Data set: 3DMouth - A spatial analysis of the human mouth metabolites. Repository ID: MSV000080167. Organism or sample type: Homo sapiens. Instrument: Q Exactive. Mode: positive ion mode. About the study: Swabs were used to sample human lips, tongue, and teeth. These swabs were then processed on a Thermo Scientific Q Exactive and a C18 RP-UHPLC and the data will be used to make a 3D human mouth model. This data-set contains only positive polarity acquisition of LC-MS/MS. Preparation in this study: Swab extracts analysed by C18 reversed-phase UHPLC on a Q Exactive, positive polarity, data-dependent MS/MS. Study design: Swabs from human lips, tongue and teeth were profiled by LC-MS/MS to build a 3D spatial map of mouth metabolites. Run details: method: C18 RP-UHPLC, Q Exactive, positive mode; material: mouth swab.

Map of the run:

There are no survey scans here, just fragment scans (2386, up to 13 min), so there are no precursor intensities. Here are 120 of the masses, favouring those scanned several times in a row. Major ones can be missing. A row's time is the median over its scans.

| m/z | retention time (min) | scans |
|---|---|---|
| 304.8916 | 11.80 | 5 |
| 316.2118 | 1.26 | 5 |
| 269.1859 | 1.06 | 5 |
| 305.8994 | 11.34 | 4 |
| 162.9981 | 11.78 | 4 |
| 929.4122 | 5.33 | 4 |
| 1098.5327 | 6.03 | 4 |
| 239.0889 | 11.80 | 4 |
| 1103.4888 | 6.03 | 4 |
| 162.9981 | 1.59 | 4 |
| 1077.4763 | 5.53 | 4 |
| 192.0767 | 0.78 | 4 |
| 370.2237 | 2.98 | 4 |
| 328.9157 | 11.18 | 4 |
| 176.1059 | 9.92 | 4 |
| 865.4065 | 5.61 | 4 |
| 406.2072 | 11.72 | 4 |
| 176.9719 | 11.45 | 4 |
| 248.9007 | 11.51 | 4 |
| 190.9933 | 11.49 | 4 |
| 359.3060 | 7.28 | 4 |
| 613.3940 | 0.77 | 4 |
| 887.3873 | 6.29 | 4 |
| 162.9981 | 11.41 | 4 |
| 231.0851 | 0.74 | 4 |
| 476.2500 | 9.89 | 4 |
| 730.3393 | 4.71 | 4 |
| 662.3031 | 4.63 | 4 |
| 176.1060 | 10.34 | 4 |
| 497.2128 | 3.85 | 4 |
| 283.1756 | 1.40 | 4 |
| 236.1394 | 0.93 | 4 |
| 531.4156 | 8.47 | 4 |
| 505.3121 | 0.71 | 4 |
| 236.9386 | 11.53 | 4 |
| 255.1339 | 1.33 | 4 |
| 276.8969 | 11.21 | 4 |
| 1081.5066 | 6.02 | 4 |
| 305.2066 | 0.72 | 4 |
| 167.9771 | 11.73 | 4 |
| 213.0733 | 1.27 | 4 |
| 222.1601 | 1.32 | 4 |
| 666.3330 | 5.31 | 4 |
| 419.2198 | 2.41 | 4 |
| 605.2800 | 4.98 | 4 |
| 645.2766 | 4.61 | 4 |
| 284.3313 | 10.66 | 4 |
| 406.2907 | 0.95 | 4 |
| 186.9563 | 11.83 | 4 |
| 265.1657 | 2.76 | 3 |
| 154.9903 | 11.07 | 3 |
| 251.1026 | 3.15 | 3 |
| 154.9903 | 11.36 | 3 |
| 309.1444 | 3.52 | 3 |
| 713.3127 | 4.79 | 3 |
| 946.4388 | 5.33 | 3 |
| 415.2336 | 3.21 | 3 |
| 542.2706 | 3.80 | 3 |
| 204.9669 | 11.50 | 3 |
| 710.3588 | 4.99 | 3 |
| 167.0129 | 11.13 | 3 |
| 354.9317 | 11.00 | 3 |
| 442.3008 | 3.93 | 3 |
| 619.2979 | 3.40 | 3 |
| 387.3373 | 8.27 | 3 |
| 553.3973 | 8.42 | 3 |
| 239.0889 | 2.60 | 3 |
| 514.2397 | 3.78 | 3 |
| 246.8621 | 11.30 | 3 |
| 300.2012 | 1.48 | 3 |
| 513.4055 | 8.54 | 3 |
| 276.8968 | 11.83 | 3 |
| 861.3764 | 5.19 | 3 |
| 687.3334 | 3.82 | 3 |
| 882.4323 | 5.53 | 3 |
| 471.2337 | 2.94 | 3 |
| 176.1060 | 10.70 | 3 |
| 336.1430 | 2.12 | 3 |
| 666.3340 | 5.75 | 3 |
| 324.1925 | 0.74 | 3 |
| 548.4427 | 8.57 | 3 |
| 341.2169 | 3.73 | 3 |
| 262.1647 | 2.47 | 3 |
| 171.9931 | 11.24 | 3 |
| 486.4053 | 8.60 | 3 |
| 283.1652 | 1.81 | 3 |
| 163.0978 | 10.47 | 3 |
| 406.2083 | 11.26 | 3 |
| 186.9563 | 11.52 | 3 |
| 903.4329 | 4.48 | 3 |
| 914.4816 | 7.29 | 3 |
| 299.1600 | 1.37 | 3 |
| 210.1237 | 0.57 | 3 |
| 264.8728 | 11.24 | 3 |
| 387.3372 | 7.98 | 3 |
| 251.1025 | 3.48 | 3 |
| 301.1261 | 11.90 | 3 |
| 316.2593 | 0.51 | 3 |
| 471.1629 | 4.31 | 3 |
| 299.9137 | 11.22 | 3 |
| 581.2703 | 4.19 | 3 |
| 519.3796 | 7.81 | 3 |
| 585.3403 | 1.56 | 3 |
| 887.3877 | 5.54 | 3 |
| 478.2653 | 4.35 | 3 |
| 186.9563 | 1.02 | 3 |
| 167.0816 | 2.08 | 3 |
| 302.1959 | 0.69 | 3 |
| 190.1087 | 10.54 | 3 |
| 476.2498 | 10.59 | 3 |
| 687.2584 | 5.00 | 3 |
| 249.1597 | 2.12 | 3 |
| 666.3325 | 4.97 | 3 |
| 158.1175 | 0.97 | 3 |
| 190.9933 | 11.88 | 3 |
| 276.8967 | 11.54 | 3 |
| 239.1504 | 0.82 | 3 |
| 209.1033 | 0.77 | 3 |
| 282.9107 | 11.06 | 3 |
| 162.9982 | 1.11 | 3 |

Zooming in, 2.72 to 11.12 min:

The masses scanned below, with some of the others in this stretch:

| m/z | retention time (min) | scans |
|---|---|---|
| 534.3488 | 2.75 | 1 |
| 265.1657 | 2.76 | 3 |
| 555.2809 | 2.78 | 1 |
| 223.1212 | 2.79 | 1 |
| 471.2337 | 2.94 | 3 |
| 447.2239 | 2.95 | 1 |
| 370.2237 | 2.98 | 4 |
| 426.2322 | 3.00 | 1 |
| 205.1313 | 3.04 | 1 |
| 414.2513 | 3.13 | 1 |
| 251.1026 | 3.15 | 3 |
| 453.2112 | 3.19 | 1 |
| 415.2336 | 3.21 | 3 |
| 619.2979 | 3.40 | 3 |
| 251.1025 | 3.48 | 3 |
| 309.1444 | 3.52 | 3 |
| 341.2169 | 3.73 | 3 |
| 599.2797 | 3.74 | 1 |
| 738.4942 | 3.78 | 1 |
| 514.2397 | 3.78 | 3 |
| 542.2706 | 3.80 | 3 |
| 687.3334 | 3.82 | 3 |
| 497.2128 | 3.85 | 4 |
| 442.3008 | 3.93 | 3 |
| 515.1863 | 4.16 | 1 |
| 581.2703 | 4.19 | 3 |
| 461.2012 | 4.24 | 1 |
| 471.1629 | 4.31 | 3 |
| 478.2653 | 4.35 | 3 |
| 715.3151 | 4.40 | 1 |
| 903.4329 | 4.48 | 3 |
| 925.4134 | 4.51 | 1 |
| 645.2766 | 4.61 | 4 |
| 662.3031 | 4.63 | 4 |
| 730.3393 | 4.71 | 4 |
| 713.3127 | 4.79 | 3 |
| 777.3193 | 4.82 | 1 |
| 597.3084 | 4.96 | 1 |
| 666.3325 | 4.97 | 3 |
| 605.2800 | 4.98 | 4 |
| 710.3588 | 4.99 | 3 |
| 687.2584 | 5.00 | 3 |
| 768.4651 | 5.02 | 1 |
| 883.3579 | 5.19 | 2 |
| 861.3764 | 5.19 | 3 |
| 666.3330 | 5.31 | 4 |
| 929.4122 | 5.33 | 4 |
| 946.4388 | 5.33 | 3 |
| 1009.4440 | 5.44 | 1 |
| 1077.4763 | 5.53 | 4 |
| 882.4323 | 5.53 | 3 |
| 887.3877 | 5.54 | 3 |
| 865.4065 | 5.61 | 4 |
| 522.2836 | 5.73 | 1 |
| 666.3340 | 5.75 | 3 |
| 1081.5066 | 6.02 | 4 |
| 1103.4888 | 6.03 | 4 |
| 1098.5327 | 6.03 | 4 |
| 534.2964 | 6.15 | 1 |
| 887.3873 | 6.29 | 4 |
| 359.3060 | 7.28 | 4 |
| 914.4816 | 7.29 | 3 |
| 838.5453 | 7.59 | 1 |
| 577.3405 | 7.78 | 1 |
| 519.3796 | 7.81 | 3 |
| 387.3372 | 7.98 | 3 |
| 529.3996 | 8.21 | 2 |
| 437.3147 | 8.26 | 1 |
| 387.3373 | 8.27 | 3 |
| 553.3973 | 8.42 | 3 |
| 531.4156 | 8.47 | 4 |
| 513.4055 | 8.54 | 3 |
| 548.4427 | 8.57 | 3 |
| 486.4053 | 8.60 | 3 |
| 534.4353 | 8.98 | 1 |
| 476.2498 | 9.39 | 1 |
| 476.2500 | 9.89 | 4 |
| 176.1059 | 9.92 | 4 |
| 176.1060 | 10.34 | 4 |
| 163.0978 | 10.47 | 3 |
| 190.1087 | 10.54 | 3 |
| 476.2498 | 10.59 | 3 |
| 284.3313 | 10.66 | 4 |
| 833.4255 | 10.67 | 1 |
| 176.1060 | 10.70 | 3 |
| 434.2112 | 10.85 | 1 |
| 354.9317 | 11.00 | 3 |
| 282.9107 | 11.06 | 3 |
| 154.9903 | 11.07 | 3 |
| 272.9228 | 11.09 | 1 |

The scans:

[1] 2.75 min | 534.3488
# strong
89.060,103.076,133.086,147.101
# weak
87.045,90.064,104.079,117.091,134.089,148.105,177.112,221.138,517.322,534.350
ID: [M+NH4]+ of C23H48O12, probably COCCOCCOCCOCCOCCOCCOCCOCCOCCOCCOCCO. Confidence 0.77. Likely class: Organooxygen compounds.
Annotated peaks:
87.045: C4H7O2+
89.060: C4H9O2+
103.076: C5H11O2+ (piece *CCOCCOC)
117.091: C6H13O2+
133.086: C6H13O3+
147.101: C7H15O3+ (piece *CCOCCOCCOC)
177.112: C8H17O4+
517.322: C23H49O12+ loss of NH3
534.350: precursor
Chance of each structure for C23H48O12 [M+NH4]+:
0.77 COCCOCCOCCOCCOCCOCCOCCOCCOCCOCCOCCO
0.23 something else

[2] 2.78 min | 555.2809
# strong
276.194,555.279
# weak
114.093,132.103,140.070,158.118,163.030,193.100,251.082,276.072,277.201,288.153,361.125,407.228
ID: Comes out with scan 1, and together they fit one molecule, C23H48O12, as [M+NH4]+ there and [M+K]+ here. That would make the ion C23H48KO12+.
Annotated peaks:
193.100: C10H18KO+
251.082: C15H16KO+
277.201: C14H29O5+
555.279: precursor

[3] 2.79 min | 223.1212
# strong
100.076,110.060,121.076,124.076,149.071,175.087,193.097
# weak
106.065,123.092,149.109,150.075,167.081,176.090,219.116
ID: Small ions: 123.092 C7H11N2+, 121.076 C7H9N2+, 106.065 C7H8N+.

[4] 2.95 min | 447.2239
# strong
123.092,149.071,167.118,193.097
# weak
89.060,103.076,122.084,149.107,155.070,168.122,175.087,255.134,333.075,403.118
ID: Small ions: 123.092 C7H11N2+, 89.060 C4H9O2+. Formula candidates: C22H31N4O6+ 0.10.

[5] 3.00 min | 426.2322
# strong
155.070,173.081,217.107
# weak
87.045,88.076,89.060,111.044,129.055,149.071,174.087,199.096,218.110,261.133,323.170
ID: Small ions: 89.060 C4H9O2+, 87.045 C4H7O2+.

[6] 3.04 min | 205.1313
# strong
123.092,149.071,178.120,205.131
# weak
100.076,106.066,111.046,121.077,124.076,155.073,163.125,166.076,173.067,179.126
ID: The ion is C10H18N2NaO+. Confidence 0.95.
Annotated peaks:
100.076: C5H10NO+
106.066: C7H8N+
121.077: C7H9N2+
123.092: C7H11N2+ loss of C3H7NaO
124.076: C7H10NO+ loss of C3H8NNa
163.125: C10H15N2+
178.120: C9H17NNaO+ loss of HCN
205.131: precursor

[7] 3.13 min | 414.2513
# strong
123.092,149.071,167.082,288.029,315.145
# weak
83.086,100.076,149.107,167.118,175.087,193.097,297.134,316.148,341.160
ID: Small ions: 123.092 C7H11N2+, 83.086 C6H11+. Formula candidates: C22H32N5O3+ 0.25.

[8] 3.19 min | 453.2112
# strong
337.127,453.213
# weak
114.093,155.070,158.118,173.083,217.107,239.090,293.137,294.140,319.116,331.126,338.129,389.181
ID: Small ions: 114.093 C6H12NO+.

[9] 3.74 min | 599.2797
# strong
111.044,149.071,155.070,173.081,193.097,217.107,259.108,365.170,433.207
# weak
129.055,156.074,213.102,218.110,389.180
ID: Formula candidates: C35H39N2O7+ 0.20.

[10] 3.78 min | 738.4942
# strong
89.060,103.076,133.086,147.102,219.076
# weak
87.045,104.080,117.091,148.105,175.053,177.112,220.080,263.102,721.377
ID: Small ions: 89.060 C4H9O2+, 87.045 C4H7O2+. Possible markers: 89.060 (polyethylene glycol unit).

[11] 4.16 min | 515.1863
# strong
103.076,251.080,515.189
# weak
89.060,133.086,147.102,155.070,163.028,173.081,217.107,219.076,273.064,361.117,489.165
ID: Best ion formula, uncertain: C22H36KO11+. Another ion of the same compound would help confirm this. Confidence 0.61.
Annotated peaks:
89.060: C4H9O2+
103.076: C5H11O2+
133.086: C6H13O3+
147.102: C7H15O3+
173.081: C8H13O4+
217.107: C10H17O5+
361.117: C15H21O10+
515.189: precursor

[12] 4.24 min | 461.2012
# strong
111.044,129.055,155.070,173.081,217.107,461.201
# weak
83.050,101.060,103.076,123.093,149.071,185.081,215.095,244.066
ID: Small ions: 123.093 C7H11N2+. Formula candidates: C16H33N2O13+ 0.08.

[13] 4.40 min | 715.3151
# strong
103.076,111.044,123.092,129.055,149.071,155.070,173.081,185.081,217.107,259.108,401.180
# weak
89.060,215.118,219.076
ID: Small ions: 123.092 C7H11N2+, 89.060 C4H9O2+. Possible markers: 89.060 (polyethylene glycol unit).

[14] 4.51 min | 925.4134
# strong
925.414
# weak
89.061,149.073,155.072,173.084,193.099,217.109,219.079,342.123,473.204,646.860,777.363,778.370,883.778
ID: Small ions: 89.061 C4H9O2+. Possible markers: 89.061 (polyethylene glycol unit).

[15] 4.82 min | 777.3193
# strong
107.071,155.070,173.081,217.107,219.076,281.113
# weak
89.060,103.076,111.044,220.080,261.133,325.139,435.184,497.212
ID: Small ions: 107.071 C4H11O3+, 89.060 C4H9O2+.

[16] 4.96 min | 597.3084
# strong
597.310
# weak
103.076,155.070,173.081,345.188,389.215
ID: Formula candidates: C34H45O9+ 0.18.

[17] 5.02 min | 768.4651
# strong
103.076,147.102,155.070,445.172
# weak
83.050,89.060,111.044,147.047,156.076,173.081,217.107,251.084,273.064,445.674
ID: Small ions: 89.060 C4H9O2+.

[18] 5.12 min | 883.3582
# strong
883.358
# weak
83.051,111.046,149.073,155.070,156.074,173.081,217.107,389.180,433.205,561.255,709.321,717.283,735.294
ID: Small ions: 111.046 C6H7O2+, 83.051 C5H7O+.

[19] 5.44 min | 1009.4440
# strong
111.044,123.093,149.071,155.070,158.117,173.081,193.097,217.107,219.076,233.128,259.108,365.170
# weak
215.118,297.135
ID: Small ions: 123.093 C7H11N2+.

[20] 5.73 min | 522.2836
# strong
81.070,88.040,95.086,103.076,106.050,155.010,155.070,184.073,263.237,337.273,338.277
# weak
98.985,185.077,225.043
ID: Tentatively the lipid LPS 18:2 (C24H44NO9P, [M+H]+). A better scan would help confirm this. Confidence 0.66.
Annotated peaks:
81.070: C6H9+
88.040: C3H6NO2+
95.086: C7H11+
98.985: H4O4P+
103.076: C5H11O2+
106.050: C3H8NO3+
155.010: C3H8O5P+
184.073: C5H15NO4P+
263.237: C18H31O+
337.273: C21H37O3+

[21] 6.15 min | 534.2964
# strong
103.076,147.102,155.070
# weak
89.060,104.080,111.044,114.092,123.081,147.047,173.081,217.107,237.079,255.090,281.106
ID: Best ion formula, uncertain: C22H48NO11S+. Confidence 0.75.
Annotated peaks:
89.060: C4H9O2+
103.076: C5H11O2+
111.044: C6H7O2+
123.081: C8H11O+
147.047: C6H11O2S+
147.102: C7H15O3+
173.081: C8H13O4+
237.079: C9H17O5S+
255.090: C9H19O6S+
281.106: C11H21O6S+

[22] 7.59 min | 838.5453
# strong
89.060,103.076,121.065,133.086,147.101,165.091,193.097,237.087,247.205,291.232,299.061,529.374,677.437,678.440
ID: Best ion formula, uncertain: C42H80NO15+. Confidence 0.76.
Annotated peaks:
89.060: C4H9O2+
103.076: C5H11O2+
121.065: C8H9O+
133.086: C6H13O3+
147.101: C7H15O3+
165.091: C10H13O2+
247.205: C17H27O+
291.232: C19H31O2+
299.061: C9H15O11+
529.374: C29H53O8+
677.437: C31H65O15+
678.440: C34H64NO12+

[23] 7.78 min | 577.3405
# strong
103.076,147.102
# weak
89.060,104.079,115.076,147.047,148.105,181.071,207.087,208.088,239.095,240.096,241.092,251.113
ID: Small ions: 89.060 C4H9O2+. Formula candidates: C29H53O9S+ 0.19.

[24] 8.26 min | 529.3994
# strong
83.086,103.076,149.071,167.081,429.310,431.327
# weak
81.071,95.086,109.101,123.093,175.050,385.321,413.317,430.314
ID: Best ion formula, uncertain: C32H53N2O4+. A better scan would help confirm this. Confidence 0.83.
Annotated peaks:
81.071: C6H9+
83.086: C6H11+
95.086: C7H11+
103.076: C5H11O2+
109.101: C8H13+
123.093: C7H11N2+
149.071: C8H9N2O+
167.081: C8H11N2O2+
175.050: C9H7N2O2+
385.321: C25H41N2O+
413.317: C26H41N2O2+
429.310: C26H41N2O3+
431.327: C26H43N2O3+ loss of C6H10O

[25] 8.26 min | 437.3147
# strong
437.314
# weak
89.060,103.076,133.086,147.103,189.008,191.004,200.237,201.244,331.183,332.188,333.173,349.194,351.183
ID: Likely formula C26H42N2O2 ([M+Na]+, ion C26H42N2NaO2+). Another ion of the same compound would help confirm this. Confidence 0.79.
Annotated peaks:
103.076: C5H11O2+
200.237: C13H30N+
437.314: precursor

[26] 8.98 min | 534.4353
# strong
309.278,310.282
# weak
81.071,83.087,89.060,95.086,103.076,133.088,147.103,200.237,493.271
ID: Likely formula C29H56O7 ([M+NH4]+, ion C29H60NO7+). Much of the strong signal is not assigned to this ion.

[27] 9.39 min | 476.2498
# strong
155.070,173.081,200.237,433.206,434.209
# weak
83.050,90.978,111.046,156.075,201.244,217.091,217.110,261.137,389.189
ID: Small ions: 111.046 C6H7O2+. Formula candidates: C22H38NO10+ 0.44.

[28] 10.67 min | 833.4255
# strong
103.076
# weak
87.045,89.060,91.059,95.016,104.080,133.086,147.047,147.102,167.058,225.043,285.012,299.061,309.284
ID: Small ions: 89.060 C4H9O2+, 87.045 C4H7O2+.

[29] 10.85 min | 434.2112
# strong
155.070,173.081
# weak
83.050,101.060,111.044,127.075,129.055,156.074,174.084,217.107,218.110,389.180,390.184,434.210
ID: Likely formula C20H32O10 ([M+H]+, ion C20H33O10+). The selected precursor is its M+1 isotope peak. Confidence 0.81.

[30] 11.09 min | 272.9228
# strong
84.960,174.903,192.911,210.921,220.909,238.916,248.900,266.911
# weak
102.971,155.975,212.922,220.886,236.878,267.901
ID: Likely inorganic or metal-containing ion. Confidence 0.80.

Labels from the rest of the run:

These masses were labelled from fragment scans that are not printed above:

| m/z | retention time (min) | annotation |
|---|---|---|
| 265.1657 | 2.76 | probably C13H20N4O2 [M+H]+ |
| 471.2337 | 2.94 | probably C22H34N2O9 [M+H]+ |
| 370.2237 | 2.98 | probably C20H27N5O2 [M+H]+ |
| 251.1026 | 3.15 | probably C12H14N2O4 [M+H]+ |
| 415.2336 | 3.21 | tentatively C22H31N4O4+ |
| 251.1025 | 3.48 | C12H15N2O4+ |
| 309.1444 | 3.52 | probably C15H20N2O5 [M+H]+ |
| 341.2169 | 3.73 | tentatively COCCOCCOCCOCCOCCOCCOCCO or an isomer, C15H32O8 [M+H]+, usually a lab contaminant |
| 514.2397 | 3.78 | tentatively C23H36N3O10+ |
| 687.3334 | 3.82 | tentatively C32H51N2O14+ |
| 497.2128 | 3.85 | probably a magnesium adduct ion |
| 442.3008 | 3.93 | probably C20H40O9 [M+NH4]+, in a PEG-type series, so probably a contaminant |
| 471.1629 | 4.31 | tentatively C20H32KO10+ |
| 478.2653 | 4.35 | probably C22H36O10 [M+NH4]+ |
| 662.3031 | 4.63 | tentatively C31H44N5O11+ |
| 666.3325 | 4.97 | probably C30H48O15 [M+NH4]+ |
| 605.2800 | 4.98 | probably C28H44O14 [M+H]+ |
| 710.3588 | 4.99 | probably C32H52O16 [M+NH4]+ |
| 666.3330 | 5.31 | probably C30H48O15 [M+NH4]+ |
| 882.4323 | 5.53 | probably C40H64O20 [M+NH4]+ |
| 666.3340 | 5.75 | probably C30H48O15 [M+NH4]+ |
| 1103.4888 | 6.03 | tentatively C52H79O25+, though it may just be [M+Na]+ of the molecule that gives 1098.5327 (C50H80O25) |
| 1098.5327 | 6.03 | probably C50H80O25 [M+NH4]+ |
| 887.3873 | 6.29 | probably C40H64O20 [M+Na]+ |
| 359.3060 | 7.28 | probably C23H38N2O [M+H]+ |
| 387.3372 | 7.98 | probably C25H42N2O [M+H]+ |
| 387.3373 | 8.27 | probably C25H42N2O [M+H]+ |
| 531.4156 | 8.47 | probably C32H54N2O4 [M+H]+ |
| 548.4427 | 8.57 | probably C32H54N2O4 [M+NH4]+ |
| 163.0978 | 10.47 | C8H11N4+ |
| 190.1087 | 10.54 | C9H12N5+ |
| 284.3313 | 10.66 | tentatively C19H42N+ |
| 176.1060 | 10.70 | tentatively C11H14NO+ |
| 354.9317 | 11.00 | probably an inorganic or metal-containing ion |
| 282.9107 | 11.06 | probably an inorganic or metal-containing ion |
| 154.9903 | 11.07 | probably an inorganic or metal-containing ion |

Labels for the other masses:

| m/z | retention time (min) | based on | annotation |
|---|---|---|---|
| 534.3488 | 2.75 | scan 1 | likely COCCOCCOCCOCCOCCOCCOCCOCCOCCOCCOCCO, C23H48O12 [M+NH4]+, usually a lab contaminant |
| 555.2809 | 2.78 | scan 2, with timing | probably [M+K]+ of the molecule that gives 534.3488 (likely COCCOCCOCCOCCOCCOCCOCCOCCOCCOCCOCCO), usually a lab contaminant |
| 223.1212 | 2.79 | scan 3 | not assigned |
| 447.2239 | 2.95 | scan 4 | not assigned |
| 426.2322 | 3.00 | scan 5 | not assigned |
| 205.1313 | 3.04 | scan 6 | C10H18N2NaO+ |
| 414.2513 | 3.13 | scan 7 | not assigned |
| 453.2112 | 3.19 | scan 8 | not assigned |
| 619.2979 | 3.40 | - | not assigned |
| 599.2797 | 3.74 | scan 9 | not assigned |
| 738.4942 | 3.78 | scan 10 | not assigned |
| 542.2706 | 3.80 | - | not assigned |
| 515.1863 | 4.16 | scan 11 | tentatively C22H36KO11+ |
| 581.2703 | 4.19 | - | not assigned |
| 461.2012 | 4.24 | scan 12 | not assigned |
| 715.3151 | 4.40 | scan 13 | not assigned |
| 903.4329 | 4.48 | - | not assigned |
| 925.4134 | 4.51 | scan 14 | not assigned |
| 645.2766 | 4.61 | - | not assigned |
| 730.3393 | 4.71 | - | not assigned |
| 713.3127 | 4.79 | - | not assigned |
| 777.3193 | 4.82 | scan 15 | not assigned |
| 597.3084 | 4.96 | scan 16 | not assigned |
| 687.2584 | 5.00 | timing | probably [M+K]+ of the molecule that gives 666.3325 (C30H48O15) |
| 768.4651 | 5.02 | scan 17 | not assigned |
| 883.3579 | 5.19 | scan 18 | not assigned |
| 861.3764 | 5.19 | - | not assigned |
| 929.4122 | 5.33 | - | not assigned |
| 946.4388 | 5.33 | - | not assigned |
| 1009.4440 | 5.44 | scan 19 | not assigned |
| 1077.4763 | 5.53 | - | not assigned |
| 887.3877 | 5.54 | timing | probably [M+Na]+ of the molecule that gives 882.4323 (C40H64O20) |
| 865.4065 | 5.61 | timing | probably [M+H]+ of the molecule that gives 882.4323 (C40H64O20) |
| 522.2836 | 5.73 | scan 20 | tentatively LPS 18:2, C24H44NO9P [M+H]+ |
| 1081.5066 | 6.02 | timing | probably [M+H]+ of the molecule that gives 1098.5327 (C50H80O25) |
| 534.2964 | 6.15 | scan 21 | tentatively C22H48NO11S+ |
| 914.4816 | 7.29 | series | probably a PEG-type polymer or detergent, one of a series 44.026 Da apart in neutral mass |
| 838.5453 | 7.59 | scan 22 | tentatively C42H80NO15+, in a PEG-type series, so probably a contaminant |
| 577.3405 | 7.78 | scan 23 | not assigned |
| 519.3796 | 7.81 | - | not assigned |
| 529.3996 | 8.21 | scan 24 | tentatively C32H53N2O4+ |
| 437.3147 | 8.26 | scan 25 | probably C26H42N2O2 [M+Na]+ |
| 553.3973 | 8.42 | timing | probably [M+Na]+ of the molecule that gives 531.4156 (C32H54N2O4) |
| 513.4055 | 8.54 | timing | probably [M+H-H2O]+ of the molecule that gives 531.4156 (C32H54N2O4) |
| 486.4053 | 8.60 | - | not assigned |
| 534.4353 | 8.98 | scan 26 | probably C29H56O7 [M+NH4]+ (the spectrum may be mixed), in a PEG-type series, so probably a contaminant |
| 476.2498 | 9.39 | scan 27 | not assigned |
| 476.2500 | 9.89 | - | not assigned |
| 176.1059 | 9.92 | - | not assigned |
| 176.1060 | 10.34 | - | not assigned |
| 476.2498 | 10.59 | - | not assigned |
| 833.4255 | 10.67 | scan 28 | not assigned |
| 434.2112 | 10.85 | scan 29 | perhaps an isotope peak of C20H33O10+ |
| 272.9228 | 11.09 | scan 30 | probably an inorganic or metal-containing ion |

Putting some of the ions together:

- At 2.75 min, 2 masses probably come from one molecule, likely COCCOCCOCCOCCOCCOCCOCCOCCOCCOCCOCCO (C23H48O12), usually a lab contaminant: 534.3488 [M+NH4]+ and 555.2809 [M+K]+.
- At 4.97 min, 2 masses probably come from one molecule, C30H48O15: 666.3325 [M+NH4]+ and 687.2584 [M+K]+.
- At 5.53 min, 3 masses probably come from one molecule, C40H64O20: 882.4323 [M+NH4]+, 865.4065 [M+H]+ and 887.3877 [M+Na]+.
- At 6.03 min, 2 masses probably come from one molecule, C50H80O25: 1098.5327 [M+NH4]+ and 1081.5066 [M+H]+.
- At 8.47 min, 3 masses probably come from one molecule, C32H54N2O4: 531.4156 [M+H]+, 553.3973 [M+Na]+ and 513.4055 [M+H-H2O]+.